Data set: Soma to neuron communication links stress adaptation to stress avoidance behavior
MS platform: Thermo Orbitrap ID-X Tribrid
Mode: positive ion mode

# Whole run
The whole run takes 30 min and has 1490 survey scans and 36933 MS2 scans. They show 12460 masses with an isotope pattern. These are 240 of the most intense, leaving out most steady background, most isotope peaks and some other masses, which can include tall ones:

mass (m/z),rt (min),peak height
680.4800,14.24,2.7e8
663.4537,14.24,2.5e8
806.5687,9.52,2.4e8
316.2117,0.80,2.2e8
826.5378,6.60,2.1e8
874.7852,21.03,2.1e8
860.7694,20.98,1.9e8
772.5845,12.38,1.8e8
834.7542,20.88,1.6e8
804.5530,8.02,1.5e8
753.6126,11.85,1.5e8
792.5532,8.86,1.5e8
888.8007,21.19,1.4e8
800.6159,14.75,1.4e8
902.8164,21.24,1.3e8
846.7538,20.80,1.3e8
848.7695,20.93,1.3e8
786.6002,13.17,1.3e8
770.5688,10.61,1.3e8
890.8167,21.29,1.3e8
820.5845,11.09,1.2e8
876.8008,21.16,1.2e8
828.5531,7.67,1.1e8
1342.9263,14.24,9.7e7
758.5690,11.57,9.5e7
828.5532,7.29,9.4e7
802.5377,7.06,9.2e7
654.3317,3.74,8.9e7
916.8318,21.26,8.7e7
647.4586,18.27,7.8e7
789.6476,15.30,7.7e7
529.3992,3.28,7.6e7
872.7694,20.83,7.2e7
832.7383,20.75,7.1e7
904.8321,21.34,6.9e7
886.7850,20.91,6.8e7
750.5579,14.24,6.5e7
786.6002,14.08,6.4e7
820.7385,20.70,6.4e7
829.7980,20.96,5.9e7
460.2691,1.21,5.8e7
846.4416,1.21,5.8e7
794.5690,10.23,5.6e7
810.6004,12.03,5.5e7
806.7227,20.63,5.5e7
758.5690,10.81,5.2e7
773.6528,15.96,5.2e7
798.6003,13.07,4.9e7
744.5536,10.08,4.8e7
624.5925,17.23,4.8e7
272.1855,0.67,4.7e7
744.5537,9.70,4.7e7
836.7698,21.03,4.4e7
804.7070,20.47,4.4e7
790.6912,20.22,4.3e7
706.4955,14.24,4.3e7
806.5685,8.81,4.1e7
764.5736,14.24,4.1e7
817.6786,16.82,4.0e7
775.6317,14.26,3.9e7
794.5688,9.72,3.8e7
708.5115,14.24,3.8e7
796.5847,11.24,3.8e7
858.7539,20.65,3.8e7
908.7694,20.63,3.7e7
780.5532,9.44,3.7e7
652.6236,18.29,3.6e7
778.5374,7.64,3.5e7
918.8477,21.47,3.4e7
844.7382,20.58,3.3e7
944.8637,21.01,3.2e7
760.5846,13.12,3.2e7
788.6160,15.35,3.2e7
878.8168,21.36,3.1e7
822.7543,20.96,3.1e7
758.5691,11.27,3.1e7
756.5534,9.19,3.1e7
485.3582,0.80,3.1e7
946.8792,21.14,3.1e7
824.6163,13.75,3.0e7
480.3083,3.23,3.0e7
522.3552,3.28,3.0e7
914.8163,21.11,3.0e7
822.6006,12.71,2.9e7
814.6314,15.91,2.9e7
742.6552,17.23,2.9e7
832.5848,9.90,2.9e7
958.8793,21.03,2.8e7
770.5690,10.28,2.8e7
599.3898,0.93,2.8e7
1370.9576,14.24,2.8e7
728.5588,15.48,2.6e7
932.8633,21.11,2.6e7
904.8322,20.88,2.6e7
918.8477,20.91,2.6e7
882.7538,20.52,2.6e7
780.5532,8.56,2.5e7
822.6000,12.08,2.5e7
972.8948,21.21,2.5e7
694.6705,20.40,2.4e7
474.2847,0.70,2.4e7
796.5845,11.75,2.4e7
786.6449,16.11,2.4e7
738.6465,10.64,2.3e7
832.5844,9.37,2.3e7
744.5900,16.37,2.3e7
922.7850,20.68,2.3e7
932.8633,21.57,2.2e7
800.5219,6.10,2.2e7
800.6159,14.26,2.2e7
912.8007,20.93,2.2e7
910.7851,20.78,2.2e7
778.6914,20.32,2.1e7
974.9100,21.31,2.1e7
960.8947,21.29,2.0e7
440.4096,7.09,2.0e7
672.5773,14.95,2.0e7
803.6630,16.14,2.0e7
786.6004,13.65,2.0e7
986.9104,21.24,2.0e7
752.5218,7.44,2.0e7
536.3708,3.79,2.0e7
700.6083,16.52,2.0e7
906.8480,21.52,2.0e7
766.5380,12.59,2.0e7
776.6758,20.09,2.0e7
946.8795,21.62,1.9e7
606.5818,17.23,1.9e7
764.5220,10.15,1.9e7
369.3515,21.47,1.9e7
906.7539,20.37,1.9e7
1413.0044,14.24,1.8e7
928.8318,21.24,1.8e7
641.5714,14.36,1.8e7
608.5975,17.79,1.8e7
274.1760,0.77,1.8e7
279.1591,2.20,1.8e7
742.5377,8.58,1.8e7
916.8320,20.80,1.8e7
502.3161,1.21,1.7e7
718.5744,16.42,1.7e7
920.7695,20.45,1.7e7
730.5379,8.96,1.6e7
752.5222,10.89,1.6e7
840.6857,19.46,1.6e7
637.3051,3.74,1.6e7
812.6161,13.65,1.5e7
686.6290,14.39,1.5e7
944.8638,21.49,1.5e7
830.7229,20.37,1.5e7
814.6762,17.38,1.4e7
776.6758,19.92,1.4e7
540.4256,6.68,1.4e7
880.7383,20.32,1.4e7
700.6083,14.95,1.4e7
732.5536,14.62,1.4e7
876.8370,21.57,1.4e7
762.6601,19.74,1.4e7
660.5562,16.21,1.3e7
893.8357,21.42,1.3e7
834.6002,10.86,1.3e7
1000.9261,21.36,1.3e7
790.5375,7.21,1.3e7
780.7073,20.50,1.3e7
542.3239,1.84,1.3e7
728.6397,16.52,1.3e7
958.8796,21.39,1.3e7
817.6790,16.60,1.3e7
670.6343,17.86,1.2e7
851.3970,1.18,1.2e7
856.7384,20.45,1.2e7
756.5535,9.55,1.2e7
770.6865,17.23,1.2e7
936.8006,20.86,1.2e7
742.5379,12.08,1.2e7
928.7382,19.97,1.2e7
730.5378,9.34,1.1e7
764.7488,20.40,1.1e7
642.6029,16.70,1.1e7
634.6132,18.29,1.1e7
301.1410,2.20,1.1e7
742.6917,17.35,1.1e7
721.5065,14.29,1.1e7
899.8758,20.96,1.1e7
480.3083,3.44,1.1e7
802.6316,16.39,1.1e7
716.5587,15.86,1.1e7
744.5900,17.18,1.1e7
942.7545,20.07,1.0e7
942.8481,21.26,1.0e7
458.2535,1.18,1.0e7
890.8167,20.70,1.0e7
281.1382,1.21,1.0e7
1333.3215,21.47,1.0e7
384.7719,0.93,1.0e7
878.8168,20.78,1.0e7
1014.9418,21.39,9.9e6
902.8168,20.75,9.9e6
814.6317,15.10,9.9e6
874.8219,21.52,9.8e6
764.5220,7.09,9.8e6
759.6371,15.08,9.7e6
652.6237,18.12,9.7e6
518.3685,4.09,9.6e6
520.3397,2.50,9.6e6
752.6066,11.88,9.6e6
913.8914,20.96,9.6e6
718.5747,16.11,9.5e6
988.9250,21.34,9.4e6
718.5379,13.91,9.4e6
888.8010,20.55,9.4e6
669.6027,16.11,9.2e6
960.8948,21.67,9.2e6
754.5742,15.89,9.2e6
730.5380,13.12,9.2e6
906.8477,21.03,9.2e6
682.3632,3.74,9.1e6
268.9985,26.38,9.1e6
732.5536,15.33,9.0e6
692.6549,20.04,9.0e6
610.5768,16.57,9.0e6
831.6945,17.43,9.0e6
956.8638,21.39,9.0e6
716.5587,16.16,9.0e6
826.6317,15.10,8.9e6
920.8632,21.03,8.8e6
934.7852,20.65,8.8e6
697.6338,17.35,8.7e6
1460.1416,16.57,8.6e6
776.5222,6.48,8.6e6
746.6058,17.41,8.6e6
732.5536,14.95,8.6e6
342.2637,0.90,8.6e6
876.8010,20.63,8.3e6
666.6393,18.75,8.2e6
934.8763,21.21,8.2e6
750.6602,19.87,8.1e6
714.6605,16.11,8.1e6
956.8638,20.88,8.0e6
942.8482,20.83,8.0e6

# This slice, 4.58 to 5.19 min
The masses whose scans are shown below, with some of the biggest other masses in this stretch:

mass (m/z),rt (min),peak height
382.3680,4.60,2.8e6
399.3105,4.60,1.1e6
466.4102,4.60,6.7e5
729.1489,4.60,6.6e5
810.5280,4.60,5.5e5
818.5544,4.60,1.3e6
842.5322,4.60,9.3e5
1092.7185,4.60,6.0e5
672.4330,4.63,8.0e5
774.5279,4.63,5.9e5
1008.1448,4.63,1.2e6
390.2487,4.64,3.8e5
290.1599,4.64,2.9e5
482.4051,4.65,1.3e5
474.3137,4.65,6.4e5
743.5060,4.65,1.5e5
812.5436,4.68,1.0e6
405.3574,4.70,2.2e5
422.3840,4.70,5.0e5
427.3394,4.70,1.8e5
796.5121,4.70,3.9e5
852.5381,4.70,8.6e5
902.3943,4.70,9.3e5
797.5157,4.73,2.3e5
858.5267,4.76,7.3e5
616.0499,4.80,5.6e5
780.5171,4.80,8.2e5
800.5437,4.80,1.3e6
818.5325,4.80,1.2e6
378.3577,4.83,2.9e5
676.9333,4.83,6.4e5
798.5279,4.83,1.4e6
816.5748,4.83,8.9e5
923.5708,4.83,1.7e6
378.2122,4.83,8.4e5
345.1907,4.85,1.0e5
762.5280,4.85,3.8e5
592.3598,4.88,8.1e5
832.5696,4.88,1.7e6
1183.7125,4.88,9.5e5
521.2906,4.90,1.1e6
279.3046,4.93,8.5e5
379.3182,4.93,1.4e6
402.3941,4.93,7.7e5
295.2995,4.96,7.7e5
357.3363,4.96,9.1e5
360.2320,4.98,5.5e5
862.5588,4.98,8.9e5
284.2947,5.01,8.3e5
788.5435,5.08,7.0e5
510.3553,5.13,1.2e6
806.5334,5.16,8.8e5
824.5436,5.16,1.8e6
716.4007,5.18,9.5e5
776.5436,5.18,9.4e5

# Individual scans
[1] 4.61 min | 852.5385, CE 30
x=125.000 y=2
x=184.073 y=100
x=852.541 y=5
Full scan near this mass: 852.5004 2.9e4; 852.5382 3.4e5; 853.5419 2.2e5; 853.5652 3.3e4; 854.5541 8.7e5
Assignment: Ion formula probably C46H79NO11P+. Class: Glycerophospholipids.
Peak assignments: 852.541: C46H79NO11P+ (precursor); 184.073: C5H15NO4P+

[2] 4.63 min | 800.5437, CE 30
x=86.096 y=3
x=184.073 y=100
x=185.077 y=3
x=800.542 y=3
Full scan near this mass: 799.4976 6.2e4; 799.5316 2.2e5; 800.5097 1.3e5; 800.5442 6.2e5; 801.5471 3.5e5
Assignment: Likely formula C43H78NO10P ([M+H]+, ion C43H79NO10P+). Class: Glycerophospholipids.
Peak assignments: 800.542: C43H79NO10P+ (precursor); 184.073: C5H15NO4P+

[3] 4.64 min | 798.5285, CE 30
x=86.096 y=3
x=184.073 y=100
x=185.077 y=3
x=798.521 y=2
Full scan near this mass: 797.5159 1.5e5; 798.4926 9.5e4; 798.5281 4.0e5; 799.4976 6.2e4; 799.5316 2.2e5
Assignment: Ion formula probably C43H77NO10P+. Class: Glycerophospholipids.
Peak assignments: 798.521: C43H77NO10P+ (precursor); 184.073: C5H15NO4P+

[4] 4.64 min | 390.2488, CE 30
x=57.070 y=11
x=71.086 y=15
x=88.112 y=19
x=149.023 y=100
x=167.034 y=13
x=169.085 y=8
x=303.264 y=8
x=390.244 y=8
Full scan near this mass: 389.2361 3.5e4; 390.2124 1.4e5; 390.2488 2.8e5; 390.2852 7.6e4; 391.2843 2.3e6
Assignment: By mass alone: 88.112 C5H14N+, 71.086 C5H11+, 57.070 C4H9+. Formula: undetermined. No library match.

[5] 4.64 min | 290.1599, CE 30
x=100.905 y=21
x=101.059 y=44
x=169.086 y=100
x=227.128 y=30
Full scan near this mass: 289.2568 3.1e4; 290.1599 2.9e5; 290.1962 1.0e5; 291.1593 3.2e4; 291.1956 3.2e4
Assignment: Ion formula probably C13H24NO6+.
Structure candidates for C13H23NO6 [M+H]+, most likely first: diethyl 2-[(2S)-4-methyl-1-nitropentan-2-yl]propanedioate, CCOC(=O)C(C(=O)OCC)C(CC(C)C)C[N+](=O)[O-], p=0.26; not listed, p=0.74
Peak assignments: 227.128: C12H19O4+ loss of CH5NO2; 169.086: C9H13O3+; 101.059: C5H9O2+

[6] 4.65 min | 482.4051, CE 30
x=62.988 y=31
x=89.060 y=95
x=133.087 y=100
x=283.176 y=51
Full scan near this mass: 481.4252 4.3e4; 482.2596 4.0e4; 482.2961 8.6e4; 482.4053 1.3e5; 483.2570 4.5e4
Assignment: Likely formula C25H52O7 ([M+NH4]+, ion C25H56NO7+). Class: Organooxygen compounds. A better scan would help confirm this. The spectrum may be mixed.
Structure candidates for C25H52O7 [M+NH4]+, most likely first: CCCCCCCCCCCCCOCCOCCOCCOCCOCCOCCO, p=0.25; CCCCCCCCCCCC(C)OCCOCCOCCOCCOCCOCCO (in silico), p=0.05; not listed, p=0.70

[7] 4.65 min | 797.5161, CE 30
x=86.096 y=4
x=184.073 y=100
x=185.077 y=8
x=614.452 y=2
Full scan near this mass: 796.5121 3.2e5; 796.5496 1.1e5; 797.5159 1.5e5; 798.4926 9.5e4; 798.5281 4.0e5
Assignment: A weak lead: PS 37:5, C43H74NO10P, [M+H]+. What was isolated is the M+1 isotope of that ion.

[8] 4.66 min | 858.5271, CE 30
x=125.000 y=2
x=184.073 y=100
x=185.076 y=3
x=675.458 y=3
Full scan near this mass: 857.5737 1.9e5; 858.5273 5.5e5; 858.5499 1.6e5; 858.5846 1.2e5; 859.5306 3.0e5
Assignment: Ion formula probably C46H78NNaO10P+. This ion alone may not settle the call.

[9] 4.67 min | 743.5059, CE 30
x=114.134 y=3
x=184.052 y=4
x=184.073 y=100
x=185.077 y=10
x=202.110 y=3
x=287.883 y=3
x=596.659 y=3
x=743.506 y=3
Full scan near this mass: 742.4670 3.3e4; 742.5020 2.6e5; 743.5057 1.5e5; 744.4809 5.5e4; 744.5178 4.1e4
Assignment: A weak lead: PC 32:4;O, C40H72NO9P, [M+H]+. What was isolated is the M+1 isotope of that ion.

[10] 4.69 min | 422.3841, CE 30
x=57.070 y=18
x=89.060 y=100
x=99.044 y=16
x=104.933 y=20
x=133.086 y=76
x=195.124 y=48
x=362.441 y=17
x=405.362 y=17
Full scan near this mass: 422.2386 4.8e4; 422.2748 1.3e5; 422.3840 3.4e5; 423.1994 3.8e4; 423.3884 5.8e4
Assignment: Tentatively 2-[2-[2-(2-pentadecoxyethoxy)ethoxy]ethoxy]ethanol, CCCCCCCCCCCCCCCOCCOCCOCCOCCO or a related isomer (C23H48O5, [M+NH4]+). Class: Organooxygen compounds.
Peak assignments: 99.044: C5H7O2+; 57.070: C4H9+

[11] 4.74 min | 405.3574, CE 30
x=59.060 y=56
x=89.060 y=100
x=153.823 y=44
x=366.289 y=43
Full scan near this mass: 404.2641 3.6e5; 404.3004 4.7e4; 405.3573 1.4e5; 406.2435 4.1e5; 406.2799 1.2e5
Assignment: Elutes with scan 10, and together they fit one molecule, C23H48O5, as [M+NH4]+ there and [M+H]+ here. That would make the ion C23H49O5+.

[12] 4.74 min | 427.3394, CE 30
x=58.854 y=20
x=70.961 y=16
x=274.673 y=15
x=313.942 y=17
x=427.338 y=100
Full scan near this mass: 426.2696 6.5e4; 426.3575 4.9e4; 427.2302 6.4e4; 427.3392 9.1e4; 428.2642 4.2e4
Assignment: Appears at about the same time as scan 10, and the two masses fit one molecule, C23H48O5, as [M+NH4]+ there and [M+Na]+ here. That would make the ion C23H48NaO5+.

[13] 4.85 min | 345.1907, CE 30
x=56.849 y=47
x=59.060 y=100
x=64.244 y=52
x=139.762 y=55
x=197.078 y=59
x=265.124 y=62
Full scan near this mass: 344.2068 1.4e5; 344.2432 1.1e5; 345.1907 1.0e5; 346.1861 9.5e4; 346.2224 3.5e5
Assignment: Ion formula probably C17H29O7+. This ion alone may not settle the call. Some main peaks are unassigned, so the spectrum may be mixed. The spectrum may be mixed.

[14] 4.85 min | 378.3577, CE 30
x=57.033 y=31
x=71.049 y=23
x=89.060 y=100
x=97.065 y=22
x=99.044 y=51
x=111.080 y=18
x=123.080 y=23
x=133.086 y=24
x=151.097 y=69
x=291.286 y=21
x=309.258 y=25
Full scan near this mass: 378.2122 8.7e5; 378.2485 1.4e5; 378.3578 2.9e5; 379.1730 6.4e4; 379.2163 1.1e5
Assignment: By mass alone: 151.097 C6H15O4+, 133.086 C6H13O3+, 123.080 C8H11O+, 111.080 C7H11O+, 99.044 C5H7O2+, 97.065 C6H9O+, 89.060 C4H9O2+, 71.049 C4H7O+, 57.033 C3H5O+. Possible markers: 133.086 (polyethylene glycol unit), 89.060 (polyethylene glycol unit). Formula: undetermined. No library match. The spectrum may be mixed.

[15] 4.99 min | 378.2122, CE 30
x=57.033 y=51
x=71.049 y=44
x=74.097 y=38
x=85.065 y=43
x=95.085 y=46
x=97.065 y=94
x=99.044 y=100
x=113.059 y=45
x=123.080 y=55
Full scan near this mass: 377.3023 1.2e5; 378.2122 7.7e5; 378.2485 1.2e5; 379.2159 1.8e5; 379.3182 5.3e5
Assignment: Ion formula C17H32NO8+; adduct and structure open.
Peak assignments: 123.080: C8H11O+; 113.059: C6H9O2+; 99.044: C5H7O2+; 97.065: C6H9O+; 95.085: C7H11+; 85.065: C5H9O+; 71.049: C4H7O+; 57.033: C3H5O+

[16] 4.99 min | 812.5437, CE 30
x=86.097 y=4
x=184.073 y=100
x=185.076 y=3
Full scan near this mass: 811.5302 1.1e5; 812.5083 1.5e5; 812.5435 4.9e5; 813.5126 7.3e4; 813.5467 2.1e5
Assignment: Ion formula C44H79NO10P+; adduct and structure open. Class: Glycerophospholipids.
Peak assignments: 184.073: C5H15NO4P+; 86.097: C5H12N+

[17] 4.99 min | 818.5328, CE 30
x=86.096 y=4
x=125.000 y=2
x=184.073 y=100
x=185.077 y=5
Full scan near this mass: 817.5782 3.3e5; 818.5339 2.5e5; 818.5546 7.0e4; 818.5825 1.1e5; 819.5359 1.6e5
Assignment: [M+H]+ of PC 38:8;O, C46H76NO9P.
Peak assignments: 184.073: C5H15NO4P+; 86.096: C5H12N+

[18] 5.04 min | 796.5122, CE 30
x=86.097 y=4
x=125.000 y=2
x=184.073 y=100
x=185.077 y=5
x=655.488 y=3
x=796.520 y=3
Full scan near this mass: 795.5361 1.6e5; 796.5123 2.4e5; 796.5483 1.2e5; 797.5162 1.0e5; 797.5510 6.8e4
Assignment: Ion formula C43H75NO10P+; adduct and structure open. Class: Glycerophospholipids.
Structure candidates for C43H75NO10P [M]+, most likely first: CCCc1cc(C)c(CCCCCCCCC(=O)OCC(COP(=O)(O)OCC[N+](C)(C)C)OC(=O)CCCCCCCCc2oc(CCC)c(C)c2C)o1 (in silico), p=0.06; CCCc1cc(C)c(CCCCCCCCC(=O)OC(COC(=O)CCCCCCCCc2oc(CCC)c(C)c2C)COP(=O)(O)OCC[N+](C)(C)C)o1 (in silico), p=0.05; not listed, p=0.89
Peak assignments: 796.520: C43H75NO10P+ (precursor); 184.073: C5H15NO4P+

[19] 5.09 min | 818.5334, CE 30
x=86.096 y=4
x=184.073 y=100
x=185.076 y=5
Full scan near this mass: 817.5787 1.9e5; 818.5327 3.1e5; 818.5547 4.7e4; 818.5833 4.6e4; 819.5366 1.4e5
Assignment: [M+H]+ of PC 38:8;O, C46H76NO9P.
Peak assignments: 184.073: C5H15NO4P+

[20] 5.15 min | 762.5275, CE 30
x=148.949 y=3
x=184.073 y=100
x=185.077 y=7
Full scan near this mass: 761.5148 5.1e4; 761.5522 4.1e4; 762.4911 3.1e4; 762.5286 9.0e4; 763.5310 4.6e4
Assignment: Ion formula C40H77NO10P+; adduct and structure open. Class: Glycerophospholipids.
Peak assignments: 184.073: C5H15NO4P+

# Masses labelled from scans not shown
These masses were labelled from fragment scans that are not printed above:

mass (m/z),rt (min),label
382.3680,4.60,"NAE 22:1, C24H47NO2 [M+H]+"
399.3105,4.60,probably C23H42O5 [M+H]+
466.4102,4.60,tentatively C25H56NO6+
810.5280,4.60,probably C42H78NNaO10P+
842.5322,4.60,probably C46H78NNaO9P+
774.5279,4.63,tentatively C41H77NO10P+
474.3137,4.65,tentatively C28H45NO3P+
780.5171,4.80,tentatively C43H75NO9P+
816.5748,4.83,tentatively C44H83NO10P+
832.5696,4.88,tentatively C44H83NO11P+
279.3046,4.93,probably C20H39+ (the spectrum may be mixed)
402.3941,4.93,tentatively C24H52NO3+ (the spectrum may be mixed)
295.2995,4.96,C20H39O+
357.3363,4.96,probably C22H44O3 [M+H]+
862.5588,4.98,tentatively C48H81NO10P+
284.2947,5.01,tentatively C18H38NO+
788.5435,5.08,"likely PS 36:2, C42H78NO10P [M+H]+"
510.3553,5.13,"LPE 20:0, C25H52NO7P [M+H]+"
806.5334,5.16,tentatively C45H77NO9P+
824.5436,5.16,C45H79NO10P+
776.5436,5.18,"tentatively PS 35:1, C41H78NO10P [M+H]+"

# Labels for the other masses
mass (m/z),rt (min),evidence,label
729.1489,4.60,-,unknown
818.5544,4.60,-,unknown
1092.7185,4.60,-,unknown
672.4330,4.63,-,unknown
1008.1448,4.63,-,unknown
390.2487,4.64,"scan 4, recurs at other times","unknown (perhaps background, or a peak's tail)"
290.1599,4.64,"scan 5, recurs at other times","tentatively C13H24NO6+ (perhaps background, or a peak's tail)"
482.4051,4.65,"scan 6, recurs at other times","probably C25H52O7 [M+NH4]+ (the spectrum may be mixed) (perhaps background, or a peak's tail)"
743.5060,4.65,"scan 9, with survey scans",probably an isotope peak of 742.5026
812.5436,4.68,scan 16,C44H79NO10P+
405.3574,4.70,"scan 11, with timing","probably [M+H]+ of the molecule that gives 422.3840 (C23H48O5), usually a lab contaminant"
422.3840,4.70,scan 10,"tentatively 2-[2-[2-(2-pentadecoxyethoxy)ethoxy]ethoxy]ethanol or an isomer, C23H48O5 [M+NH4]+, usually a lab contaminant"
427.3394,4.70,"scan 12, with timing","probably [M+Na]+ of the molecule that gives 422.3840 (C23H48O5), usually a lab contaminant"
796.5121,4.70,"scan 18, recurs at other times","C43H75NO10P+ (perhaps background, or a peak's tail)"
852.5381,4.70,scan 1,tentatively C46H79NO11P+
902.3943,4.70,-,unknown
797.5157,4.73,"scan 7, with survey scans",probably an isotope peak of 796.5121
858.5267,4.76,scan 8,tentatively C46H78NNaO10P+
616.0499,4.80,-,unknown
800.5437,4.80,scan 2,probably C43H78NO10P [M+H]+
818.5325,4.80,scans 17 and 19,"PC 38:8;O, C46H76NO9P [M+H]+"
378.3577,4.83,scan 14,unknown
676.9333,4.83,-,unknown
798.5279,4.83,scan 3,tentatively C43H77NO10P+
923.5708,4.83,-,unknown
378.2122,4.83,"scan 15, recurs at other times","C17H32NO8+ (perhaps background, or a peak's tail)"
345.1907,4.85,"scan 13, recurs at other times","tentatively C17H29O7+ (the spectrum may be mixed) (perhaps background, or a peak's tail)"
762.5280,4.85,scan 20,C40H77NO10P+
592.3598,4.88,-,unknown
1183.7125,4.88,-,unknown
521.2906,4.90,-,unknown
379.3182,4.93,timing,probably [M+Na]+ of the molecule that gives 357.3363 (C22H44O3)
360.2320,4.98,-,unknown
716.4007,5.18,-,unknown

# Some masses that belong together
- At 4.70 min, 3 masses probably come from one molecule, tentatively 2-[2-[2-(2-pentadecoxyethoxy)ethoxy]ethoxy]ethanol or an isomer (C23H48O5), usually a lab contaminant: 422.3840 [M+NH4]+, 405.3574 [M+H]+ and 427.3394 [M+Na]+.
- At 4.96 min, 2 masses probably come from one molecule, C22H44O3: 357.3363 [M+H]+ and 379.3182 [M+Na]+.